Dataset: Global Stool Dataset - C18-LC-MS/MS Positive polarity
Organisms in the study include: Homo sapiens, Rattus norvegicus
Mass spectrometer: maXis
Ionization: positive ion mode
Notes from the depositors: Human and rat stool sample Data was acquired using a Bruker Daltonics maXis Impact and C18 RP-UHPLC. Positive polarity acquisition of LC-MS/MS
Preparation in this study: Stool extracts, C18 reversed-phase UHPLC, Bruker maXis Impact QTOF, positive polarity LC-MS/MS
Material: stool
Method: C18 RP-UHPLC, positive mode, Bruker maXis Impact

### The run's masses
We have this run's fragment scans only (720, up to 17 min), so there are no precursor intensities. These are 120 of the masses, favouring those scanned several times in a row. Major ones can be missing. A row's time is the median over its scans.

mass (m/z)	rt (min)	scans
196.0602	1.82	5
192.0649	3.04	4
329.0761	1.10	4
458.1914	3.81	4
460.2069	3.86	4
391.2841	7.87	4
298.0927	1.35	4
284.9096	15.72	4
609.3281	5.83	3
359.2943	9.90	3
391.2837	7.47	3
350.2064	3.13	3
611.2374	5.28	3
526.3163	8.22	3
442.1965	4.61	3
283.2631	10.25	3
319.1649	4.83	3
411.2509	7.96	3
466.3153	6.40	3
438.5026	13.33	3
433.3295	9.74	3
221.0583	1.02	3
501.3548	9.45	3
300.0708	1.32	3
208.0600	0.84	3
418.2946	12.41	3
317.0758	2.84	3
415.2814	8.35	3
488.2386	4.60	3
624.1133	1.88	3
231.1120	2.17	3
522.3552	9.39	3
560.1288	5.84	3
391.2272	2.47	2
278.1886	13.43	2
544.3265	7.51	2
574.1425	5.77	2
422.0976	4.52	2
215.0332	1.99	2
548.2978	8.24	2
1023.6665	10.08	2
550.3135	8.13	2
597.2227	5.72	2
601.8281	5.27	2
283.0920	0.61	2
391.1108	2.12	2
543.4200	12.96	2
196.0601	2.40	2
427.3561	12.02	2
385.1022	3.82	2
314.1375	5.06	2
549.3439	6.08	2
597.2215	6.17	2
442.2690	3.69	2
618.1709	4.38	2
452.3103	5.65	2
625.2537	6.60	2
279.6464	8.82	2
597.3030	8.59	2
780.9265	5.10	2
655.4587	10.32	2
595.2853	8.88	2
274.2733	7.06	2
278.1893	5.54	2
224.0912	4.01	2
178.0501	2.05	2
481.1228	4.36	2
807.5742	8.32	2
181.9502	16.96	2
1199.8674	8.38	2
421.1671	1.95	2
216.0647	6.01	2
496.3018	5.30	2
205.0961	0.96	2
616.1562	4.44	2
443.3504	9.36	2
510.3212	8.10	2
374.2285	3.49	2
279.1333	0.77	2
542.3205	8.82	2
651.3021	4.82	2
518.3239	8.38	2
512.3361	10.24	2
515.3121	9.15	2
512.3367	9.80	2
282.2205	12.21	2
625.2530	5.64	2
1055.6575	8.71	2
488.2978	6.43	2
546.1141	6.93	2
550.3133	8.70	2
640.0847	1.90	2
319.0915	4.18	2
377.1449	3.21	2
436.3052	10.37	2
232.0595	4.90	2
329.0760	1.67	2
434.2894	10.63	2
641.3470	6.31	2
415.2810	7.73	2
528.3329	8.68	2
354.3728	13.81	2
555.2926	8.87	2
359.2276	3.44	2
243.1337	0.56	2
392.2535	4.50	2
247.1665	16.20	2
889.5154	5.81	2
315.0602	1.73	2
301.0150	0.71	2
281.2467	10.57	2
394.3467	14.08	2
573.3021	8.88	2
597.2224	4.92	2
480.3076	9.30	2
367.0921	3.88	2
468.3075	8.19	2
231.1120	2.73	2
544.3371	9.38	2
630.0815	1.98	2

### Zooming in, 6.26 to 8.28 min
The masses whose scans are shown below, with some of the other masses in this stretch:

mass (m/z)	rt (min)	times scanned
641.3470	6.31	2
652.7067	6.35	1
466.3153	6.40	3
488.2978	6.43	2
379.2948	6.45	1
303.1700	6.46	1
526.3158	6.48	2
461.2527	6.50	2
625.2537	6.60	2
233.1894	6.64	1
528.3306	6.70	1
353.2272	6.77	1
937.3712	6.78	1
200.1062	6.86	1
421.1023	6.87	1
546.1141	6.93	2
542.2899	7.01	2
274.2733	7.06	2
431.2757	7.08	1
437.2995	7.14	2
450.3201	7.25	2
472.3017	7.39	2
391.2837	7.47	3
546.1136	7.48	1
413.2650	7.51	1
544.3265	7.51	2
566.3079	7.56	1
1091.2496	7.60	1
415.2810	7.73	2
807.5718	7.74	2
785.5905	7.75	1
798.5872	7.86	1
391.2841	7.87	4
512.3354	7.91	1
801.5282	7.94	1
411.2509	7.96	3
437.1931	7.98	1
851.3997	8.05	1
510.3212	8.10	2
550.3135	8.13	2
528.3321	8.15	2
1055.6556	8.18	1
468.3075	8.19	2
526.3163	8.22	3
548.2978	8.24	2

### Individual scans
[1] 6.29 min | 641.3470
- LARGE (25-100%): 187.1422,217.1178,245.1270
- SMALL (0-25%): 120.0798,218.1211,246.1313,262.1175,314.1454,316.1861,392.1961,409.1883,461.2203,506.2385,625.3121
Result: Fragments with one fitting formula: 120.0798 C8H10N+.

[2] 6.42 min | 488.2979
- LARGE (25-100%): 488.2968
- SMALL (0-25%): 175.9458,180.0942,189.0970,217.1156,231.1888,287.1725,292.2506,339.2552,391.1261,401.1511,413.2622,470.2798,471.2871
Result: Tentative composition C26H43NNaO6+.

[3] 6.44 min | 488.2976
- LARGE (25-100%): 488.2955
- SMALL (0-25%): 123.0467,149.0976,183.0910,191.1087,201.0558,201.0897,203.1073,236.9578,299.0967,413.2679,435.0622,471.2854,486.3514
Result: Composition C26H43NNaO6+; not identified further. A better scan would help confirm this. Some main peaks are unassigned, so the spectrum may be mixed.

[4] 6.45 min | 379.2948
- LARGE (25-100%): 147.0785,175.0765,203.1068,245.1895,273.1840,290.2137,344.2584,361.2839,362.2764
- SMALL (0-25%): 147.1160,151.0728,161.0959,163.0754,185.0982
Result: Tentative composition C22H39N2O3+.

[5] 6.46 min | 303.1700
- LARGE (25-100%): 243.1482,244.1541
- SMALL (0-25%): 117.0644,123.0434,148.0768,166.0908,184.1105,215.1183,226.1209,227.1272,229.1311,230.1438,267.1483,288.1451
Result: Ion C17H23N2O3+, likely [M+H]+ of C17H22N2O3; structure open.
Fragment ions:
  117.0644 C4H9N2O2+
  123.0434 C7H7O2+
  184.1105 C13H14N+
  215.1183 C13H15N2O+
  226.1209 C15H16NO+
  229.1311 C14H17N2O+
  243.1482 C15H19N2O+
  267.1483 C17H19N2O+
  288.1451 C16H20N2O3+•

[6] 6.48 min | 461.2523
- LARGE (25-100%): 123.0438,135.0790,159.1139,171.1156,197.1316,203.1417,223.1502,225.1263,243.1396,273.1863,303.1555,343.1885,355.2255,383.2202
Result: Tentative composition C26H37O7+.
Fragment ions:
  123.0438 C7H7O2+
  135.0790 C9H11O+
  171.1156 C13H15+
  197.1316 C15H17+
  203.1417 C14H19O+
  225.1263 C16H17O+
  343.1885 C21H27O4+
  355.2255 C23H31O3+
  383.2202 C24H31O4+

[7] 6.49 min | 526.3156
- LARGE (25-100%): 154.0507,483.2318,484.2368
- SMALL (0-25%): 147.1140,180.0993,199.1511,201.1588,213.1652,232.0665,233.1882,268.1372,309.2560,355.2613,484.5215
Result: Tentative composition C31H44NO6+. This ion alone may not settle the call. Some main peaks are unassigned, so the spectrum may be mixed.

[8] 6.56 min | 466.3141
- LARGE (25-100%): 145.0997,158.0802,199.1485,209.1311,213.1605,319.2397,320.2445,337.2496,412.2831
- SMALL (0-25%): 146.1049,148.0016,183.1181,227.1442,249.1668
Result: Likely glycocholic acid, CC(CCC(=O)NCC(=O)O)C1CCC2C3C(O)CC4CC(O)CCC4(C)C3CC(O)C12C (C26H43NO6, [M+H]+).
Fragment ions:
  145.0997 C11H13+
  158.0802 C7H12NO3+ from *C(C)CCC(=O)NCC(=O)O
  199.1485 C15H19+
  209.1311 C16H17+
  319.2397 C24H31+
  337.2496 C24H33O+
  412.2831 C26H38NO3+
Ranked candidates for C26H43NO6 [M+H]+:
  0.71 glycocholic acid, CC(CCC(=O)NCC(=O)O)C1CCC2C3C(O)CC4CC(O)CCC4(C)C3CC(O)C12C
  0.06 CC(CCC(=O)NCC(=O)O)C1CCC2C3(O)CCC4CC(O)CCC4(C)C3CC(O)C12C
  0.23 other

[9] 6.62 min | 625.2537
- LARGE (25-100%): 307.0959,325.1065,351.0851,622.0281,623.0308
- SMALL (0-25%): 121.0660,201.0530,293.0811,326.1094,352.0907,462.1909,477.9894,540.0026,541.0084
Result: Composition C36H37N2O8+; not identified further.

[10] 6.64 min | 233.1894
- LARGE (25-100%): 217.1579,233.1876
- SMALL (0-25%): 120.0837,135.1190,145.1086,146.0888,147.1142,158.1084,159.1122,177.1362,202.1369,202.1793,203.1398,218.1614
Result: Tentative composition C16H25O+.

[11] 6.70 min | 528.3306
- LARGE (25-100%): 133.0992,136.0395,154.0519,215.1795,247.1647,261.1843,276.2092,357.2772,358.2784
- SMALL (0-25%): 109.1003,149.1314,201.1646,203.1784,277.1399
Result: [M+H]+ of C31H45NO6; probably CC(CCC(=O)O)C1CCC2C3C(O)CC4CC(Nc5c(O)cccc5C(=O)O)CCC4(C)C3CCC12C or a near isomer.

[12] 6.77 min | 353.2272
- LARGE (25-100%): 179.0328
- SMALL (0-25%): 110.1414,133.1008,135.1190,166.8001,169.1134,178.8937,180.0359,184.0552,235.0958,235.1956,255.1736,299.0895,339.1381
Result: Fragments with one fitting formula: 133.1008 C10H13+.

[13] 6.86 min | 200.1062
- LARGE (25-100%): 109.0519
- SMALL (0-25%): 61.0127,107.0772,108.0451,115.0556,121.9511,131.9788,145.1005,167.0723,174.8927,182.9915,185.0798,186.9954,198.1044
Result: Ion C13H14NO+, likely [M+H]+ of C13H13NO; structure open.

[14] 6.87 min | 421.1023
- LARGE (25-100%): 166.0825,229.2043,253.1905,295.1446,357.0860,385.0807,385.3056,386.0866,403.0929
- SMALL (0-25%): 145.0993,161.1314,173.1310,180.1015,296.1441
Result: Tentatively O=C1c2c(O)ccc(Nc3ccccc3CCO)c2C(=O)c2c([N+](=O)[O-])ccc(O)c21 or a related isomer (C22H16N2O7, [M+H]+).

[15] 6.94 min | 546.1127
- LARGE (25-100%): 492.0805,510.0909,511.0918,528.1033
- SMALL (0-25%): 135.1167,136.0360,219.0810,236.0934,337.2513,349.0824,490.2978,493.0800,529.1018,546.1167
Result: Tentative composition C27H20N3O10+.
Fragment ions:
  219.0810 C16H11O+
  236.0934 C15H12N2O+•
  492.0805 C27H14N3O7+
  510.0909 C27H16N3O8+
  528.1033 C27H18N3O9+
  546.1167 C27H20N3O10+ precursor

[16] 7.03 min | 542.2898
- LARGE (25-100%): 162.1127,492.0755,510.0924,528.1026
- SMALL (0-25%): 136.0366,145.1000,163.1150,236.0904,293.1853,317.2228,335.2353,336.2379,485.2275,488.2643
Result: Fragments with one fitting formula: 162.1127 C7H16NO3+, 145.1000 C11H13+.

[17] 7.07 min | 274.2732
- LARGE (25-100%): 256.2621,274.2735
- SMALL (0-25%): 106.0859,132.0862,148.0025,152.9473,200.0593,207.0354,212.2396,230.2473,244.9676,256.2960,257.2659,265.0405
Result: Tentative composition C16H36NO2+.
Fragment ions:
  106.0859 C4H12NO2+
  230.2473 C14H32NO+
  256.2621 C16H34NO+
  274.2735 C16H36NO2+ precursor

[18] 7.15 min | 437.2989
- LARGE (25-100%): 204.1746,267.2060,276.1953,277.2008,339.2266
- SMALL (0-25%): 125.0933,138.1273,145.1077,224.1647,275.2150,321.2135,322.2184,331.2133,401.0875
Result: Tentative composition C24H41N2O5+. A better scan would help confirm this.
Fragment ions:
  138.1273 C9H16N+
  204.1746 C14H22N+
  224.1647 C13H22NO2+
  267.2060 C15H27N2O2+
  276.1953 C17H26NO2+
  331.2133 C20H29NO3+•
  339.2266 C18H31N2O4+

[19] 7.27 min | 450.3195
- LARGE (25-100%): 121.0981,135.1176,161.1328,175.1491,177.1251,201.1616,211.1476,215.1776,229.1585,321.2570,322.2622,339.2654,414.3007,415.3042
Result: Likely Glycoursodeoxycholic acid, CC(CCC(=O)NCC(=O)O)C1CCC2C3C(O)CC4CC(O)CCC4(C)C3CCC12C (C26H43NO5, [M+H]+). Likely class: Steroids and steroid derivatives.
Fragment ions:
  161.1328 C12H17+
  201.1616 C15H21+
  211.1476 C16H19+
  215.1776 C16H23+
  229.1585 C16H21O+
  321.2570 C24H33+
  322.2622 C24H34+•
  339.2654 C24H35O+
  414.3007 C26H40NO3+
Ranked candidates for C26H43NO5 [M+H]+:
  0.80 Glycoursodeoxycholic acid, CC(CCC(=O)NCC(=O)O)C1CCC2C3C(O)CC4CC(O)CCC4(C)C3CCC12C
  0.03 glycodeoxycholic acid, CC(CCC(=O)NCC(=O)O)C1CCC2C3CCC4CC(O)CCC4(C)C3CC(O)C12C
  0.17 other

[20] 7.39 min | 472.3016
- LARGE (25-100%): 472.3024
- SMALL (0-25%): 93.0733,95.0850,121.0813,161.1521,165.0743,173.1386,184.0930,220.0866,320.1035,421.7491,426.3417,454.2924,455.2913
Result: Tentative composition C26H43NNaO5+. A better scan would help confirm this.

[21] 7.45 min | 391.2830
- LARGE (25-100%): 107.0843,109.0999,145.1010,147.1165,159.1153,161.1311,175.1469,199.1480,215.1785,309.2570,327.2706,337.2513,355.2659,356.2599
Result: Composition C24H39O4+; not identified further.
Fragment ions:
  107.0843 C8H11+
  109.0999 C8H13+
  145.1010 C11H13+
  147.1165 C11H15+
  159.1153 C12H15+
  161.1311 C12H17+
  175.1469 C13H19+
  199.1480 C15H19+
  215.1785 C16H23+
  309.2570 C23H33+
  337.2513 C24H33O+

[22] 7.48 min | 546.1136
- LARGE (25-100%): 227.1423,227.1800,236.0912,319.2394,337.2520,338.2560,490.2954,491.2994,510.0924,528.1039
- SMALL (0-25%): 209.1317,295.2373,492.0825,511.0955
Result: Ion C27H20N3O10+, likely [M+H]+ of C27H19N3O10; structure open. Some main peaks are unassigned, so the spectrum may be mixed.

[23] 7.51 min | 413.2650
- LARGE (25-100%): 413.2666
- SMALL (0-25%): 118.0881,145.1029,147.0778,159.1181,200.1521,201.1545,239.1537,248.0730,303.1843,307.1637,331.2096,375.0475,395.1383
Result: Tentative composition C24H38NaO4+. A better scan would help confirm this.

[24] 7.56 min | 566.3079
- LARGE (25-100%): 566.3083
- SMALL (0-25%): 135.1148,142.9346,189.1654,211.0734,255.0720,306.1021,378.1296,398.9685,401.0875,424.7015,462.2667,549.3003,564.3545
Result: Tentative composition C31H45NNaO7+. A better scan would help confirm this.

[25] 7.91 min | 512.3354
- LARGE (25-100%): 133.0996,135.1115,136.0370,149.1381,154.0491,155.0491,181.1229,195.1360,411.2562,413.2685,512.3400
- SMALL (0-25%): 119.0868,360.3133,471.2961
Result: Composition C31H46NO5+; not identified further. A better scan would help confirm this.

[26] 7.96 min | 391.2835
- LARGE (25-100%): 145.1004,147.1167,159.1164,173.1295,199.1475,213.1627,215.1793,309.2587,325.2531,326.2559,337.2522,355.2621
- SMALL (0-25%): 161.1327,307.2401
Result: [M+H]+ of C24H38O4; best candidate, uncertain: 12-Ketolithocholic acid, CC(CCC(=O)O)C1CCC2C3CCC4CC(O)CCC4(C)C3CC(=O)C12C.
Fragment ions:
  145.1004 C11H13+
  147.1167 C11H15+
  159.1164 C12H15+
  161.1327 C12H17+
  199.1475 C15H19+
  213.1627 C16H21+
  215.1793 C16H23+
  307.2401 C23H31+
  325.2531 C23H33O+
  337.2522 C24H33O+
  355.2621 C24H35O2+
Ranked candidates for C24H38O4 [M+H]+:
  0.51 12-Ketolithocholic acid, CC(CCC(=O)O)C1CCC2C3CCC4CC(O)CCC4(C)C3CC(=O)C12C
  0.04 7beta-Hydroxy-12-oxo-5beta-cholan-24-oic Acid, CC(CCC(=O)O)C1CCC2C3C(O)CC4CCCCC4(C)C3CC(=O)C12C
  0.45 other

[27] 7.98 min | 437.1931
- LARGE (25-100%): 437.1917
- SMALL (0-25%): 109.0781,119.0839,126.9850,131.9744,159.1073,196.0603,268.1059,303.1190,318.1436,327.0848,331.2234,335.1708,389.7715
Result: Tentative composition C24H30NaO6+. A better scan would help confirm this.

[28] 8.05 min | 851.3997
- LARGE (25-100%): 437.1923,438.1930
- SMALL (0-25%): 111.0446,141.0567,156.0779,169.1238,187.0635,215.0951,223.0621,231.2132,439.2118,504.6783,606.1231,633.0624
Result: Tentative composition C48H60NaO12+. This ion alone may not settle the call.
Fragment ions:
  111.0446 C6H7O2+

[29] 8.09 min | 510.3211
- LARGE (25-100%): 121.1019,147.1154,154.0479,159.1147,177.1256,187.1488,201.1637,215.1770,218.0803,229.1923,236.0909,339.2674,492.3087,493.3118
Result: Tentative composition C31H44NO5+.
Fragment ions:
  147.1154 C11H15+
  177.1256 C12H17O+
  201.1637 C15H21+
  215.1770 C16H23+
  218.0803 C12H12NO3+
  236.0909 C12H14NO4+
  339.2674 C24H35O+
  492.3087 C31H42NO4+
Ranked candidates for C31H45NO6 [M+H-H2O]+:
  0.20 CC(CCC(=O)Nc1ccc(O)c(C(=O)O)c1)C1CCC2C3CCC4CC(O)CCC4(C)C3CC(O)C12C (in silico)
  0.80 other

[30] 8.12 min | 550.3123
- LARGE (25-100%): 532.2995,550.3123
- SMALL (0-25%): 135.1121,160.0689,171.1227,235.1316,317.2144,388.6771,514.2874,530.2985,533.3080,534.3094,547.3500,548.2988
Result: Composition C31H45NNaO6+; not identified further. This ion alone may not settle the call.

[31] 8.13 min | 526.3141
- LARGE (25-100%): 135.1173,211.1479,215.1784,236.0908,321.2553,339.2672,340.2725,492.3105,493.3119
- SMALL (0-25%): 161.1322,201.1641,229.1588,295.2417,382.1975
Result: Tentative formulas, best first: C31H44NO6+ 0.32. Fragments with one fitting formula: 161.1322 C12H17+, 135.1173 C10H15+.

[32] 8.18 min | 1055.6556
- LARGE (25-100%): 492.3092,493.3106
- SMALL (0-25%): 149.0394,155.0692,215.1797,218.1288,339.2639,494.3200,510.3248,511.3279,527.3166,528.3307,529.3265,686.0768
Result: Ion C62H91N2O12+, likely [2M+H]+ of C31H45NO6; structure open. Likely class: Steroids and steroid derivatives. This ion alone may not settle the call.
Fragment ions:
  155.0692 C8H11O3+
  215.1797 C16H23+
  339.2639 C19H35N2O3+
  492.3092 C31H42NO4+
  510.3248 C24H48NO10+

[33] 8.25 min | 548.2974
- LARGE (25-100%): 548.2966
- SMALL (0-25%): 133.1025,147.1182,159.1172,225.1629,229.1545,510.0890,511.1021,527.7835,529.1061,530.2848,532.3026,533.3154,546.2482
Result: Mass differences fit H2O to 530.2848. Fragments with one fitting formula: 159.1172 C12H15+.

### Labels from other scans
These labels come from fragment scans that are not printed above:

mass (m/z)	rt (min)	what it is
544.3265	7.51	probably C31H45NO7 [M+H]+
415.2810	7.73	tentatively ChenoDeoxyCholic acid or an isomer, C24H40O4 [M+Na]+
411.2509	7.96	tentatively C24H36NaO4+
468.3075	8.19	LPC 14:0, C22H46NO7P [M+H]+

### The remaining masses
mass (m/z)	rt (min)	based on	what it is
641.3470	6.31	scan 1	unlabelled
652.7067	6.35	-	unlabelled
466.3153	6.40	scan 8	likely glycocholic acid, C26H43NO6 [M+H]+
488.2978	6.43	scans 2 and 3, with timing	probably [M+Na]+ of the molecule that gives 466.3153 (likely glycocholic acid)
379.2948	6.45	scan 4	tentatively C22H39N2O3+
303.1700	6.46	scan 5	probably C17H22N2O3 [M+H]+
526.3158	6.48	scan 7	tentatively C31H44NO6+ (the spectrum may be mixed)
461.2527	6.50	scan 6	tentatively C26H37O7+
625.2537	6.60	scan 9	probably C36H37N2O8+
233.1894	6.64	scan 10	tentatively C16H25O+
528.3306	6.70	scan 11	likely CC(CCC(=O)O)C1CCC2C3C(O)CC4CC(Nc5c(O)cccc5C(=O)O)CCC4(C)C3CCC12C or an isomer, C31H45NO6 [M+H]+
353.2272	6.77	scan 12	unlabelled
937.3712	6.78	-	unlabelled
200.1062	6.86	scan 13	probably C13H13NO [M+H]+
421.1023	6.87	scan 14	tentatively O=C1c2c(O)ccc(Nc3ccccc3CCO)c2C(=O)c2c([N+](=O)[O-])ccc(O)c21 or an isomer, C22H16N2O7 [M+H]+
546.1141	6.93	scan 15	tentatively C27H20N3O10+
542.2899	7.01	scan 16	unlabelled
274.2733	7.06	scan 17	tentatively C16H36NO2+
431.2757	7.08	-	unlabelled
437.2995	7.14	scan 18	tentatively C24H41N2O5+
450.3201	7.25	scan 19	likely Glycoursodeoxycholic acid, C26H43NO5 [M+H]+
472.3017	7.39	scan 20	tentatively C26H43NNaO5+
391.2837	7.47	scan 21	C24H39O4+
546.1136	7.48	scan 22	probably C27H19N3O10 [M+H]+ (the spectrum may be mixed)
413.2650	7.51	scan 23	tentatively C24H38NaO4+
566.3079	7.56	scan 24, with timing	probably [M+Na]+ of the molecule that gives 544.3265 (C31H45NO7)
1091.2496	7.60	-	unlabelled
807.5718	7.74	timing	probably [2M+Na]+ of the molecule that gives 415.2810 (tentatively ChenoDeoxyCholic acid or an isomer)
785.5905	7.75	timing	probably [2M+H]+ of the molecule that gives 415.2810 (tentatively ChenoDeoxyCholic acid or an isomer)
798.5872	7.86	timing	probably [2M+NH4]+ of the molecule that gives 391.2841 (tentatively 12-Ketolithocholic acid)
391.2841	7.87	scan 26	tentatively 12-Ketolithocholic acid, C24H38O4 [M+H]+
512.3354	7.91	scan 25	probably C31H46NO5+
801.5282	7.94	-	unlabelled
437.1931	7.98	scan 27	tentatively C24H30NaO6+
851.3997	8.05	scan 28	tentatively C48H60NaO12+
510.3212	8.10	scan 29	tentatively C31H44NO5+
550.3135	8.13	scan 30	probably C31H45NNaO6+
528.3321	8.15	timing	probably [M+H]+ of the molecule that gives 1055.6556 (C31H45NO6)
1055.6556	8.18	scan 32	probably C31H45NO6 [2M+H]+
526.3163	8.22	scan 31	unlabelled
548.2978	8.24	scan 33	unlabelled

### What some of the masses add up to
- At 6.40 min, 2 masses probably come from one molecule, likely glycocholic acid (C26H43NO6): 466.3153 [M+H]+ and 488.2978 [M+Na]+.
- At 7.51 min, 2 masses probably come from one molecule, C31H45NO7: 544.3265 [M+H]+ and 566.3079 [M+Na]+.
- At 7.73 min, 3 masses probably come from one molecule, tentatively ChenoDeoxyCholic acid or an isomer (C24H40O4): 415.2810 [M+Na]+, 785.5905 [2M+H]+ and 807.5718 [2M+Na]+.
- At 7.87 min, 2 masses probably come from one molecule, tentatively 12-Ketolithocholic acid (C24H38O4): 391.2841 [M+H]+ and 798.5872 [2M+NH4]+.
- At 8.18 min, 2 masses probably come from one molecule, C31H45NO6: 1055.6556 [2M+H]+ and 528.3321 [M+H]+.